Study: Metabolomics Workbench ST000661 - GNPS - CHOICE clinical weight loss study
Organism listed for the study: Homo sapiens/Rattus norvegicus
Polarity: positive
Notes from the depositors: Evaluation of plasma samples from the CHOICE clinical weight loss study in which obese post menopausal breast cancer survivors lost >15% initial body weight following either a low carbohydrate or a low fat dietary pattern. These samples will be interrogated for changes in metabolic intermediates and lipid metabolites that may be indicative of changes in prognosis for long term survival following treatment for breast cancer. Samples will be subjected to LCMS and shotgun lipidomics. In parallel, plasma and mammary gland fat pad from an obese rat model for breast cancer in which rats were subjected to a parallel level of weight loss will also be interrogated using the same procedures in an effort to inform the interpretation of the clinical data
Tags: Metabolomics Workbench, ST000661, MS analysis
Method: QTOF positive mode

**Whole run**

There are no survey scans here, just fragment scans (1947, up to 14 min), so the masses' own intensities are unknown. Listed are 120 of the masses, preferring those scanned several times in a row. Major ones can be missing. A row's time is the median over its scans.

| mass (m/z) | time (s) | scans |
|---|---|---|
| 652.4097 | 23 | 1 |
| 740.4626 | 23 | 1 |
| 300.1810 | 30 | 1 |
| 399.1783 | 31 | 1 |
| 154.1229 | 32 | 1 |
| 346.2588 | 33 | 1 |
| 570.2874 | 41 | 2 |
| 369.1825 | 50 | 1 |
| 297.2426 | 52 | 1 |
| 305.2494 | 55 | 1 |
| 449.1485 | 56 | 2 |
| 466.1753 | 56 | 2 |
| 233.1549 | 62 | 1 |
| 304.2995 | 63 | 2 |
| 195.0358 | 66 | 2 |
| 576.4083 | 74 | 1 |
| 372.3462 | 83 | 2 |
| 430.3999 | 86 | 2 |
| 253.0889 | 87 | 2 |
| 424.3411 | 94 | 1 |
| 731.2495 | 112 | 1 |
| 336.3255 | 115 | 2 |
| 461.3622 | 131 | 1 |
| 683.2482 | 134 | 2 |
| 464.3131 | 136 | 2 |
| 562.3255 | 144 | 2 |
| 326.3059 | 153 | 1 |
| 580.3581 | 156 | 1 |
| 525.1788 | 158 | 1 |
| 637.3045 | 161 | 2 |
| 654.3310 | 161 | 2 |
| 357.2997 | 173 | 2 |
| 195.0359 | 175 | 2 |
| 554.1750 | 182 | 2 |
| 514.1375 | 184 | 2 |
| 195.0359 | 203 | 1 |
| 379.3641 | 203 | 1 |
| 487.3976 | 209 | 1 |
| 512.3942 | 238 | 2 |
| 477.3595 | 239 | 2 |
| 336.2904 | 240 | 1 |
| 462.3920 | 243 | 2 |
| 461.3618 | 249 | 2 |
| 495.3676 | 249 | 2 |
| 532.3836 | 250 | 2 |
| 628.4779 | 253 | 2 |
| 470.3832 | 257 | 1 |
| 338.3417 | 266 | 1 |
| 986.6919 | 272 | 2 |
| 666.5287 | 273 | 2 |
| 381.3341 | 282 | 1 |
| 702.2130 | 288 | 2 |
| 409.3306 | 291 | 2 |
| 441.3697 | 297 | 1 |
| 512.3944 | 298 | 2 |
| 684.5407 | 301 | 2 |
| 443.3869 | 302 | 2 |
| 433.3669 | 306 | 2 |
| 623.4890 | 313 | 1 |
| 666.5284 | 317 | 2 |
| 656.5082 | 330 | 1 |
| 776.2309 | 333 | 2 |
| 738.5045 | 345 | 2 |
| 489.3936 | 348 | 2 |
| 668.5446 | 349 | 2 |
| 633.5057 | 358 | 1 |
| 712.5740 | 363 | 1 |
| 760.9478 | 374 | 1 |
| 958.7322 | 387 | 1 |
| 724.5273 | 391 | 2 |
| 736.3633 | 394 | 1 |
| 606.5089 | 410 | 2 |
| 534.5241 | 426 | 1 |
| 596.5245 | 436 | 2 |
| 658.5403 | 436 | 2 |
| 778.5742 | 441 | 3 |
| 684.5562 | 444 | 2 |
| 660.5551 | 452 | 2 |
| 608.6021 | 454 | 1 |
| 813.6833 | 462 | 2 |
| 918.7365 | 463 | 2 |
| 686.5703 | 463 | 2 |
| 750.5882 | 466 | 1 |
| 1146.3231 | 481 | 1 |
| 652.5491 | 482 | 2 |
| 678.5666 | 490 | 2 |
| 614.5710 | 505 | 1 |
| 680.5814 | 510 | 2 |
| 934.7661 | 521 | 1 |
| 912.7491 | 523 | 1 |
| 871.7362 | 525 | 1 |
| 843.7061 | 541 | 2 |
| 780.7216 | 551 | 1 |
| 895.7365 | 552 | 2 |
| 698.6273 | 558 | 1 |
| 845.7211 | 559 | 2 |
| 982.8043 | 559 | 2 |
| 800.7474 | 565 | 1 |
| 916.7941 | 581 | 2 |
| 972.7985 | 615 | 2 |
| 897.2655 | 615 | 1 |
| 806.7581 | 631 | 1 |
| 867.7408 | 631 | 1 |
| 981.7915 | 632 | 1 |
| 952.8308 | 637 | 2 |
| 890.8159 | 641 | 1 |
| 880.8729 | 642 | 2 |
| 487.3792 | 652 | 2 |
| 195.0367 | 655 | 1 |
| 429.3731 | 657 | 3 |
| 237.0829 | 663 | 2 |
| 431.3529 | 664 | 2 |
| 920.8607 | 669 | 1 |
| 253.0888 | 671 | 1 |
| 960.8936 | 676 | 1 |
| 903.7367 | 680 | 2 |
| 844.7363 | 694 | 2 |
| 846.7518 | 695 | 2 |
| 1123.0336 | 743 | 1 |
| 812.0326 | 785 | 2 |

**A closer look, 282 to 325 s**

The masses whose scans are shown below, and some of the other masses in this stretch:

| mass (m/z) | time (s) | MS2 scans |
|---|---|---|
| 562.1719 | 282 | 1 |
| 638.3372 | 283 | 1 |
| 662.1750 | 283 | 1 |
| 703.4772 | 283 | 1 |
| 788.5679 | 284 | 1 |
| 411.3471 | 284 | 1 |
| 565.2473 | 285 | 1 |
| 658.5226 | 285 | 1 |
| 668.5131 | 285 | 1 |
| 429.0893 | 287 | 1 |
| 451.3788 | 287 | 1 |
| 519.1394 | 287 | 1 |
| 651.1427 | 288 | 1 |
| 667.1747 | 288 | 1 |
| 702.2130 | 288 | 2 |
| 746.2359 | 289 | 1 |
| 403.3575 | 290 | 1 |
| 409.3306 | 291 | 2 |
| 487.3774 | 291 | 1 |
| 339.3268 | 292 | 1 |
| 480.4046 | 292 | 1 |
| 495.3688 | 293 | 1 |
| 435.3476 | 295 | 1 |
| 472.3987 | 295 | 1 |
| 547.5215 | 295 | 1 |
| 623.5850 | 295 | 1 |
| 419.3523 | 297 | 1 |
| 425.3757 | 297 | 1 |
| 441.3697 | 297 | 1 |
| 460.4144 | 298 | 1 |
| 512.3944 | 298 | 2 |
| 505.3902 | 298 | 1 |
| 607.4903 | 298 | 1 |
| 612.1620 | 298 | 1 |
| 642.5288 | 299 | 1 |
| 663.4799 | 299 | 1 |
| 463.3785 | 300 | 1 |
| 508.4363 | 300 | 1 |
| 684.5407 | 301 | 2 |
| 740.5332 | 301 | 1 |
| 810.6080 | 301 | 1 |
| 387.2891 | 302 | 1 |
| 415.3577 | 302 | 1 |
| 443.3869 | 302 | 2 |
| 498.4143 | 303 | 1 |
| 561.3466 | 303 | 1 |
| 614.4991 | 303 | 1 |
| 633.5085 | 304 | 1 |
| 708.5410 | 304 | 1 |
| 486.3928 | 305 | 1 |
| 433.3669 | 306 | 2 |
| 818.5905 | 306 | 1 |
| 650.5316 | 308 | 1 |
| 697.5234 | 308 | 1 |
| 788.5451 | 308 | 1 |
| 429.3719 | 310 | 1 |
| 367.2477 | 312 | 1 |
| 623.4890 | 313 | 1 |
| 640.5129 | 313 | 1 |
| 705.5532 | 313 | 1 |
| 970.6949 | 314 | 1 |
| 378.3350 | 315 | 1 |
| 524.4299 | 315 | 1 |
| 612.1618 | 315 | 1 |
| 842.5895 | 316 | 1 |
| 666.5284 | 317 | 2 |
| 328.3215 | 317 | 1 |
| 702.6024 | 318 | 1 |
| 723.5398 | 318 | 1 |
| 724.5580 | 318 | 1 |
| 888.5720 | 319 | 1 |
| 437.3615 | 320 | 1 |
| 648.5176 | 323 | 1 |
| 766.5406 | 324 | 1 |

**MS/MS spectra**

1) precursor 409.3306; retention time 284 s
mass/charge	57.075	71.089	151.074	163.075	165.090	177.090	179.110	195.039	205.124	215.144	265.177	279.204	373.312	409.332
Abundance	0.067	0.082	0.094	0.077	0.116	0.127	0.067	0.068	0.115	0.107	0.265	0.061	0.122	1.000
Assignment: Precursor loses 2 H2O to 373.312.

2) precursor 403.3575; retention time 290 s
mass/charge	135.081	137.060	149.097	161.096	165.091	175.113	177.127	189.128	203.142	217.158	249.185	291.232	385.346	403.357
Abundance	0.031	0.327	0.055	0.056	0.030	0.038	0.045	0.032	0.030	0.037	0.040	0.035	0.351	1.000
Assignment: The ion is C27H47O2+.
Peak formulas, by exact mass:
  403.357 = C27H47O2+ (precursor)
  385.346 = C27H45O+
  291.232 = C19H31O2+
  249.185 = C16H25O2+
  189.128 = C13H17O+
  177.127 = C12H17O+
  175.113 = C12H15O+
  165.091 = C10H13O2+
  161.096 = C11H13O+
  149.097 = C10H13O+
  137.060 = C8H9O2+
  135.081 = C9H11O+

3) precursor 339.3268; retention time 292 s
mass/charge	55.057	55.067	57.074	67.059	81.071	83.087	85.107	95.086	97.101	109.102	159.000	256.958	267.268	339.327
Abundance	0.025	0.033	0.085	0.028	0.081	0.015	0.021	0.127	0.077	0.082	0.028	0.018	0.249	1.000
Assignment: The ion is C22H43O2+. Class: Fatty Acyls.
Peak formulas, by exact mass:
  339.327 = C22H43O2+ (precursor)
  267.268 = C18H35O+
  109.102 = C8H13+
  97.101 = C7H13+
  95.086 = C7H11+
  81.071 = C6H9+

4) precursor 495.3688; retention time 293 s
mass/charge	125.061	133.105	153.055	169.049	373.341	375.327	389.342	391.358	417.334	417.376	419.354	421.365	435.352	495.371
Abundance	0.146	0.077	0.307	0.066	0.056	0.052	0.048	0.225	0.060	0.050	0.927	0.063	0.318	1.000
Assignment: Ion formula probably C29H51O6+. A better scan would help confirm this.
Peak formulas, by exact mass:
  495.371 = C29H51O6+ (precursor)
  419.354 = C27H47O3+
  417.376 = C28H49O2+
  391.358 = C26H47O2+
  389.342 = C26H45O2+
  375.327 = C25H43O2+
  169.049 = C8H9O4+
  153.055 = C8H9O3+

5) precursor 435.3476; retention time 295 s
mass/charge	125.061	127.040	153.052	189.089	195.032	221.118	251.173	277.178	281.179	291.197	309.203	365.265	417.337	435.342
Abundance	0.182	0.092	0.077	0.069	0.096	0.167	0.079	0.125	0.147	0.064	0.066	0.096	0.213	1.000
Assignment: Ranked ion formulas (unconfirmed): C27H47O4+, score 0.84. If C27H47O4+: assigned product ions: 417.337 C27H45O3+, 291.197 C18H27O3+, 221.118 C13H17O3+, 127.040 C6H7O3+, 125.061 C7H9O2+.

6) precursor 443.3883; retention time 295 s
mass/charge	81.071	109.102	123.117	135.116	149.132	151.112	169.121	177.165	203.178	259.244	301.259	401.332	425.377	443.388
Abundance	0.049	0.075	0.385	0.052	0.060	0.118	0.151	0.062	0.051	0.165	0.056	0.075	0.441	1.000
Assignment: Ion C30H51O2+, likely [M+H]+ of C30H50O2; structure open.
Peak formulas, by exact mass:
  443.388 = C30H51O2+ (precursor)
  425.377 = C30H49O+
  259.244 = C19H31+
  177.165 = C13H21+
  151.112 = C10H15O+
  149.132 = C11H17+
  123.117 = C9H15+
  109.102 = C8H13+

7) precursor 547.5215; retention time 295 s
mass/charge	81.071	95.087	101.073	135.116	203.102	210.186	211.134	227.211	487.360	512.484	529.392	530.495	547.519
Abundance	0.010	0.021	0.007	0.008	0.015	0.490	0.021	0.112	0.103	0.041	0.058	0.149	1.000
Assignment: Ranked ion formulas (unconfirmed): C35H67N2O2+, score 0.55. If C35H67N2O2+: fragment formulas: 530.495 C35H64NO2+, 512.484 C35H62NO+, 210.186 C13H24NO+, 95.087 C7H11+.

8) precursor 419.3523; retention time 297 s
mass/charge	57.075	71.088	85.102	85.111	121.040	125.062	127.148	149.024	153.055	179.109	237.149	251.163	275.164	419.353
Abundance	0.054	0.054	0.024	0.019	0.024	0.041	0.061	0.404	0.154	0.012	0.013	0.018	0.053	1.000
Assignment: Ion formula probably C27H47O3+. Possibly formed in the source.

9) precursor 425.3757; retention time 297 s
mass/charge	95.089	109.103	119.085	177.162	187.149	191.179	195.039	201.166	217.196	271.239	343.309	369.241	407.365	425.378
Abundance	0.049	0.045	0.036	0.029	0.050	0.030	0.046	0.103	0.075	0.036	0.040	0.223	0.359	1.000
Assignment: The ion is C30H49O+.

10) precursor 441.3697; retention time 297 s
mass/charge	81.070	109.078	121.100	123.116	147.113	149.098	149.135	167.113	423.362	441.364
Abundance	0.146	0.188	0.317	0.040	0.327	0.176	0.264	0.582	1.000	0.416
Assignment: Ion formula probably C30H49O2+. A better scan would help confirm this.

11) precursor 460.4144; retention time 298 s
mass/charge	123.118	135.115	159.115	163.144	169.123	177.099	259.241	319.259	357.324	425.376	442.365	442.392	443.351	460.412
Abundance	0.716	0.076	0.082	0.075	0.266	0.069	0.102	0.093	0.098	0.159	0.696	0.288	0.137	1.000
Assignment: Low-mass fragments fit 163.144 C7H19N2O2+, 123.118 C9H15+.

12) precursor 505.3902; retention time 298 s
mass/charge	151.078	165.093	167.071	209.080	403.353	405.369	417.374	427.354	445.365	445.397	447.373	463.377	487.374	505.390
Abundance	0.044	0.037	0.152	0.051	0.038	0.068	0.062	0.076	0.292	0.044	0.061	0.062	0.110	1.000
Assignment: Ion formula probably C31H53O5+. A better scan would help confirm this.

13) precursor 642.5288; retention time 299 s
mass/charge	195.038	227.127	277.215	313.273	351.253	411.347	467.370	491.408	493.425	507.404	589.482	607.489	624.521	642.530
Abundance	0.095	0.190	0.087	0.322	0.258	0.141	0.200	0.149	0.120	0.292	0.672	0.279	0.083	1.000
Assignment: Ion C37H72NO7+, likely [M+NH4]+ of C37H68O7; structure open.
Peak formulas, by exact mass:
  642.530 = C37H72NO7+ (precursor)
  624.521 = C37H70NO6+
  589.482 = C37H65O5+
  493.425 = C31H57O4+
  411.347 = C25H47O4+
  351.253 = C21H35O4+
  313.273 = C19H37O3+
  277.215 = C18H29O2+

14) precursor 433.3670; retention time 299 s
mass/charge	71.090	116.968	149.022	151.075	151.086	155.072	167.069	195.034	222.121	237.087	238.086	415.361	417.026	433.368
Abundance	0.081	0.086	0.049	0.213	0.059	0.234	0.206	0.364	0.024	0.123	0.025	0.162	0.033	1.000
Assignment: Ion formula probably C28H49O3+. This ion alone may not settle the call.

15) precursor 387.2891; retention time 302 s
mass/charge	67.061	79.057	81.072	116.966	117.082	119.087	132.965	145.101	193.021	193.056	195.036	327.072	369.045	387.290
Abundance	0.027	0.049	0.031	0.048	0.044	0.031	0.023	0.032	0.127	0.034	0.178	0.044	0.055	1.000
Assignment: Ion formula probably C25H39O3+. A better scan would help confirm this.

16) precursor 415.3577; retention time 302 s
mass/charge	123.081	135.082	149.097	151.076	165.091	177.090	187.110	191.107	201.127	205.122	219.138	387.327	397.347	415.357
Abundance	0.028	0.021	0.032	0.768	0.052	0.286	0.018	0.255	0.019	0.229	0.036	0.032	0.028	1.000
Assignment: The ion is C28H47O2+.
Peak formulas, by exact mass:
  415.357 = C28H47O2+ (precursor)
  387.327 = C26H43O2+
  219.138 = C14H19O2+
  205.122 = C13H17O2+
  191.107 = C12H15O2+
  165.091 = C10H13O2+
  151.076 = C9H11O2+
  149.097 = C10H13O+

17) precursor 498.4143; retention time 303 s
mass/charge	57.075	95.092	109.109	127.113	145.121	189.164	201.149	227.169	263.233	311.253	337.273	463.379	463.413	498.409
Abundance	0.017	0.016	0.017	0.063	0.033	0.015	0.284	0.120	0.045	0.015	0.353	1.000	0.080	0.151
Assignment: Level 3: DG 8:0_18:2 | C29H52O5 | [M+NH4]+. Chain lengths come from the fragments; sn-positions and double-bond positions are open.
Peak formulas, by exact mass:
  463.379 = C29H51O4+
  337.273 = C21H37O3+
  227.169 = C16H21N+•
  201.149 = C11H21O3+
  127.113 = C8H15O+

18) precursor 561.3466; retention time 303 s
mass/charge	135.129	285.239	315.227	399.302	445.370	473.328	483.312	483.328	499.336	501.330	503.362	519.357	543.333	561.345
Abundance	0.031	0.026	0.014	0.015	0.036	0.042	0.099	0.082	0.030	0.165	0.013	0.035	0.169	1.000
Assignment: Precursor loses C2H4O2 to 501.330.

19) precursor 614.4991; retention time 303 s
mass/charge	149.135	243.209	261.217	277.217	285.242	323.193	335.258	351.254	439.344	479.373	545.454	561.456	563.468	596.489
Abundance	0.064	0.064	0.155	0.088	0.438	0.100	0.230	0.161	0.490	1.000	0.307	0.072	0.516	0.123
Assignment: Ion C35H68NO7+, likely [M+NH4]+ of C35H64O7; structure open.

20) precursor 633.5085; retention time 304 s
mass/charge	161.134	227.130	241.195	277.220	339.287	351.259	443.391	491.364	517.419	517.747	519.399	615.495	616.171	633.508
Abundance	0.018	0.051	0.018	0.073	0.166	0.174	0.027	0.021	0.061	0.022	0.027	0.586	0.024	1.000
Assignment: Ion formula probably C39H69O6+. This ion alone may not settle the call.

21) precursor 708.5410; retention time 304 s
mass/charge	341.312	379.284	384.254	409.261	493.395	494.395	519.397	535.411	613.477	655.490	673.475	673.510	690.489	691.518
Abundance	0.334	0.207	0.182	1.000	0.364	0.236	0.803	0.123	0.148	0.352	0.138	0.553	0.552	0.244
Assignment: Precursor loses NH3 to 691.518, H2O + NH3 to 673.510.

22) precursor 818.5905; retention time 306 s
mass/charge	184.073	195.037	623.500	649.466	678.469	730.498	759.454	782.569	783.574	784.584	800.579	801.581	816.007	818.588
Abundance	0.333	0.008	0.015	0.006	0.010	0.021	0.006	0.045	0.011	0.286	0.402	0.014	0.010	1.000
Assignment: A weak lead: PC 36:2;O2, C44H84NO10P, [M+H]+.
Peak formulas, by exact mass:
  818.588 = C44H85NO10P+ (precursor)
  800.579 = C44H83NO9P+
  782.569 = C44H81NO8P+
  184.073 = C5H15NO4P+

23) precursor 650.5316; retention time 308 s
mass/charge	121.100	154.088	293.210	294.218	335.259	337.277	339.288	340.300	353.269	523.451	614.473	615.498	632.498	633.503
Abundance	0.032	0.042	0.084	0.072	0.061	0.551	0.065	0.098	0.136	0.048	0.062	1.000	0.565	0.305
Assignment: Ion formula probably C39H72NO6+.
Peak formulas, by exact mass:
  615.498 = C39H67O5+
  523.451 = C36H59O2+
  353.269 = C21H37O4+
  340.300 = C24H38N+
  337.277 = C24H35N+•
  335.259 = C21H35O3+

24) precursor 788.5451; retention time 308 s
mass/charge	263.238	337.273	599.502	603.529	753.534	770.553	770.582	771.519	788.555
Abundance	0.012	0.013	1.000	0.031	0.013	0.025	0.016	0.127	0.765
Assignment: Lipid: PG 36:4 (C42H75O10P, [M+NH4]+). Only the total of carbons and double bonds is known.
Peak formulas, by exact mass:
  788.555 = C42H79NO10P+ (precursor)
  771.519 = C42H76O10P+
  599.502 = C39H67O4+

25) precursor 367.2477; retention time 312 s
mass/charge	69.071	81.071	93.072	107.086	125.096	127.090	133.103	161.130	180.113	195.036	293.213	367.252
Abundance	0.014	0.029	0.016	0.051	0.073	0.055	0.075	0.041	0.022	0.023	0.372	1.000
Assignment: Low-mass fragments fit 107.086 C8H11+, 81.071 C6H9+.

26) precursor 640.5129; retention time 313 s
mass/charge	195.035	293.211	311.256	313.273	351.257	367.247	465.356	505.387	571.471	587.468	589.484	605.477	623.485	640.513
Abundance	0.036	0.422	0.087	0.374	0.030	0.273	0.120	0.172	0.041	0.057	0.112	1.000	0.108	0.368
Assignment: Ion C37H70NO7+, likely [M+NH4]+ of C37H66O7; structure open.
Peak formulas, by exact mass:
  640.513 = C37H70NO7+ (precursor)
  605.477 = C37H65O6+
  587.468 = C37H63O5+
  367.247 = C21H35O5+
  313.273 = C19H37O3+
  293.211 = C18H29O3+

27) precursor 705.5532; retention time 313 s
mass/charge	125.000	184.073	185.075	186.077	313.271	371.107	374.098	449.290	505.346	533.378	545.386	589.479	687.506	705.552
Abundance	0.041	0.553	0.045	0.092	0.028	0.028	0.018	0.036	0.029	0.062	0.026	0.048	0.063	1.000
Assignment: Ion C38H78N2O7P+, likely [M+H]+ of C38H77N2O7P; structure open.
Peak formulas, by exact mass:
  705.552 = C38H78N2O7P+ (precursor)
  184.073 = C5H15NO4P+
  125.000 = C2H6O4P+

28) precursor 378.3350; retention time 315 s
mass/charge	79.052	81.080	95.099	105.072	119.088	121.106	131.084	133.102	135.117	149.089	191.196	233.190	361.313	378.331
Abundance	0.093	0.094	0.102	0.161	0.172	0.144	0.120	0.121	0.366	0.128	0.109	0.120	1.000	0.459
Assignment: Ion formula probably C24H44NO2+. A better scan would help confirm this.

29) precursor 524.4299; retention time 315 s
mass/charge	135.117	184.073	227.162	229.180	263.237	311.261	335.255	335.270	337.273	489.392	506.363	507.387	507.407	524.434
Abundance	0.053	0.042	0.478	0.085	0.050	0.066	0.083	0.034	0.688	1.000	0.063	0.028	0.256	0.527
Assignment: Precursor loses NH3 to 507.407. Low-mass fragments fit 135.117 C10H15+.

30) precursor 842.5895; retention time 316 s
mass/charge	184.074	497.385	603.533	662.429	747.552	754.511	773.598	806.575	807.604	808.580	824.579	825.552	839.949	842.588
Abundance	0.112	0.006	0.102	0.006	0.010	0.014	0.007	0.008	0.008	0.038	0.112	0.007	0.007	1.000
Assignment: A weak lead: PC 38:4;O2, C46H84NO10P, [M+H]+.
Peak formulas, by exact mass:
  842.588 = C46H85NO10P+ (precursor)
  824.579 = C46H83NO9P+
  806.575 = C46H81NO8P+
  747.552 = C41H80O9P+
  603.533 = C39H71O4+
  497.385 = C29H53O6+
  184.074 = C5H15NO4P+

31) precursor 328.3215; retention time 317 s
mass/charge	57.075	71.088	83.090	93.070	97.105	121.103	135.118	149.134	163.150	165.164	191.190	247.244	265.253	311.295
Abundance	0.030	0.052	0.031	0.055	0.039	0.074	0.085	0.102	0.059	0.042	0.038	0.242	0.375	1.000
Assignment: Likely the lipid FA 18:1 ethyl ester (C20H38O2, [M+NH4]+).
Peak formulas, by exact mass:
  311.295 = C20H39O2+
  265.253 = C18H33O+
  247.244 = C18H31+
  165.164 = C12H21+
  149.134 = C11H17+
  135.118 = C10H15+
  93.070 = C7H9+

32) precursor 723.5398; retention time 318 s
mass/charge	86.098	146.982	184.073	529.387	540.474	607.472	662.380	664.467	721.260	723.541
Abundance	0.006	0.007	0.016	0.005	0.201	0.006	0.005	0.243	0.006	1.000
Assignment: Lipid SM 34:2;O2 (C39H77N2O6P, [M+Na]+); chains and positions are not fixed.
Peak formulas, by exact mass:
  723.541 = C39H77N2NaO6P+ (precursor)
  664.467 = C36H68NNaO6P+

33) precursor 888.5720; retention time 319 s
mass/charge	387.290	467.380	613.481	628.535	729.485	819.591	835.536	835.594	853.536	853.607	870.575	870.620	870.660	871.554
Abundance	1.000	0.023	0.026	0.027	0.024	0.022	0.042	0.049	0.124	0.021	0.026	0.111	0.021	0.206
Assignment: Ion C50H83NO10P+, likely [M+NH4]+ of C50H79O10P; structure open. Class: Glycerophospholipids.
Peak formulas, by exact mass:
  871.554 = C50H80O10P+
  853.536 = C50H78O9P+
  387.290 = C25H39O3+

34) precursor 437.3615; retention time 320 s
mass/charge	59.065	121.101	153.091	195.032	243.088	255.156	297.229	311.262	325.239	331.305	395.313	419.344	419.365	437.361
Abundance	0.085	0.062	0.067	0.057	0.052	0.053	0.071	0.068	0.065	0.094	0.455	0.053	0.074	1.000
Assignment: Low-mass fragments fit 121.101 C9H13+.

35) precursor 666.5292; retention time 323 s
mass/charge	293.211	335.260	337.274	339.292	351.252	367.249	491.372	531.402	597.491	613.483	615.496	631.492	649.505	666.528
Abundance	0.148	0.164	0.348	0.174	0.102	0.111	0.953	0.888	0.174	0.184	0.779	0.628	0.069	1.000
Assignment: Ion formula probably C39H72NO7+.
Peak formulas, by exact mass:
  666.528 = C39H72NO7+ (precursor)
  649.505 = C39H69O7+
  631.492 = C39H67O6+
  613.483 = C39H65O5+
  491.372 = C30H51O5+
  367.249 = C21H35O5+
  339.292 = C21H39O3+
  337.274 = C21H37O3+
  335.260 = C21H35O3+
  293.211 = C18H29O3+

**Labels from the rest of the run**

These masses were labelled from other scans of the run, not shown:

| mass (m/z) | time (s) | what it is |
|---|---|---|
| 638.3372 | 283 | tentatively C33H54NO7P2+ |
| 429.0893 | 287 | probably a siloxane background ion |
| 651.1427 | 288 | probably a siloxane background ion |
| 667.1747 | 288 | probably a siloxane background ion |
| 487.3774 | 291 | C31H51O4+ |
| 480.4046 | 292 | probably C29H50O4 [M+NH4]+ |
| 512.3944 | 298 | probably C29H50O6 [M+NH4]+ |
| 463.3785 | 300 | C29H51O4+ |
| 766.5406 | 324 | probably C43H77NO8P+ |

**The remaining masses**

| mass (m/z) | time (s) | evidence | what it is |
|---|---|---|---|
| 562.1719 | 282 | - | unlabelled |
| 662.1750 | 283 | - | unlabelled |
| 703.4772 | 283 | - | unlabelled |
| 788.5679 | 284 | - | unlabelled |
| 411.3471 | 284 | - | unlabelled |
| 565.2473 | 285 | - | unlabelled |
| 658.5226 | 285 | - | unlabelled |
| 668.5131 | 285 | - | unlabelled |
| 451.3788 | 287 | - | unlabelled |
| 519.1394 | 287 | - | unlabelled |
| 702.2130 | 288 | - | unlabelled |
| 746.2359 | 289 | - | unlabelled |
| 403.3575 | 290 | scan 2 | C27H47O2+ |
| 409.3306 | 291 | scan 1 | unlabelled |
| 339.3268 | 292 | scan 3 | C22H43O2+ |
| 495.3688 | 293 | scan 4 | tentatively C29H51O6+ |
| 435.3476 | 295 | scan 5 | unlabelled |
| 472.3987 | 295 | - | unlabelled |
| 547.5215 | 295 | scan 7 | unlabelled |
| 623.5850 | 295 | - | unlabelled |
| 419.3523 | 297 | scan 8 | tentatively C27H47O3+ |
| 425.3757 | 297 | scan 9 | probably C30H49O+ |
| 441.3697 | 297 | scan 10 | tentatively C30H49O2+ |
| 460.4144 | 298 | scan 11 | unlabelled |
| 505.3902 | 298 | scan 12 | tentatively C31H53O5+ |
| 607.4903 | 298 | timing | probably [M+H-H2O]+ of the molecule that gives 642.5288 (C37H68O7) |
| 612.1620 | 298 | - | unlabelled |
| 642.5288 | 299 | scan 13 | probably C37H68O7 [M+NH4]+ |
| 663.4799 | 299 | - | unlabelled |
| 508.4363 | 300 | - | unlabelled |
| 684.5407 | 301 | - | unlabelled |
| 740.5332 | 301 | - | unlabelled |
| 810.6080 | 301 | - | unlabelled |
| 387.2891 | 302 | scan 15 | tentatively C25H39O3+ |
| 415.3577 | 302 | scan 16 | C28H47O2+ |
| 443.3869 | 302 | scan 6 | probably C30H50O2 [M+H]+ |
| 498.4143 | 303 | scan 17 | DG 8:0_18:2, C29H52O5 [M+NH4]+ |
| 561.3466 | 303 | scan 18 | unlabelled |
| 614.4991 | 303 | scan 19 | probably C35H64O7 [M+NH4]+ |
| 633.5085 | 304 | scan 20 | tentatively C39H69O6+ |
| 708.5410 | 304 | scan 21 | unlabelled |
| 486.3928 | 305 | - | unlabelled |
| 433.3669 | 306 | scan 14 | tentatively C28H49O3+ |
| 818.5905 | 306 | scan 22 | tentatively PC 36:2;O2, C44H84NO10P [M+H]+ |
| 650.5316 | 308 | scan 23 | tentatively C39H72NO6+ |
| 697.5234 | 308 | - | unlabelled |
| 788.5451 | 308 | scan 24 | PG 36:4 or its isomer BMP, C42H75O10P [M+NH4]+ |
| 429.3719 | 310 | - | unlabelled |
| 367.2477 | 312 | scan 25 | unlabelled |
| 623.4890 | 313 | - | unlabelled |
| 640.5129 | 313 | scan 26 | probably C37H66O7 [M+NH4]+ |
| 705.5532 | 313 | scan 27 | probably C38H77N2O7P [M+H]+ |
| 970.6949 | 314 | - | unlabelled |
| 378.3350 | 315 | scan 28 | tentatively C24H44NO2+ |
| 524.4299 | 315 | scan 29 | unlabelled |
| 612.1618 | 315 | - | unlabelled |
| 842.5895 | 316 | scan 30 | tentatively PC 38:4;O2, C46H84NO10P [M+H]+ |
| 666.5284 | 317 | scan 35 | tentatively C39H72NO7+ |
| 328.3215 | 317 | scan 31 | likely FA 18:1 ethyl ester, C20H38O2 [M+NH4]+ |
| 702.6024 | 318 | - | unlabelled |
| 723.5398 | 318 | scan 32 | SM 34:2;O2, C39H77N2O6P [M+Na]+ |
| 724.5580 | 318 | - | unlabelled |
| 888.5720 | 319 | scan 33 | probably C50H79O10P [M+NH4]+ |
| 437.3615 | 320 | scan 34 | unlabelled |
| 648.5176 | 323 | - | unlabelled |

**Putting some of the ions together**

- At 299 s, 2 masses probably come from one molecule, C37H68O7: 642.5288 [M+NH4]+ and 607.4903 [M+H-H2O]+.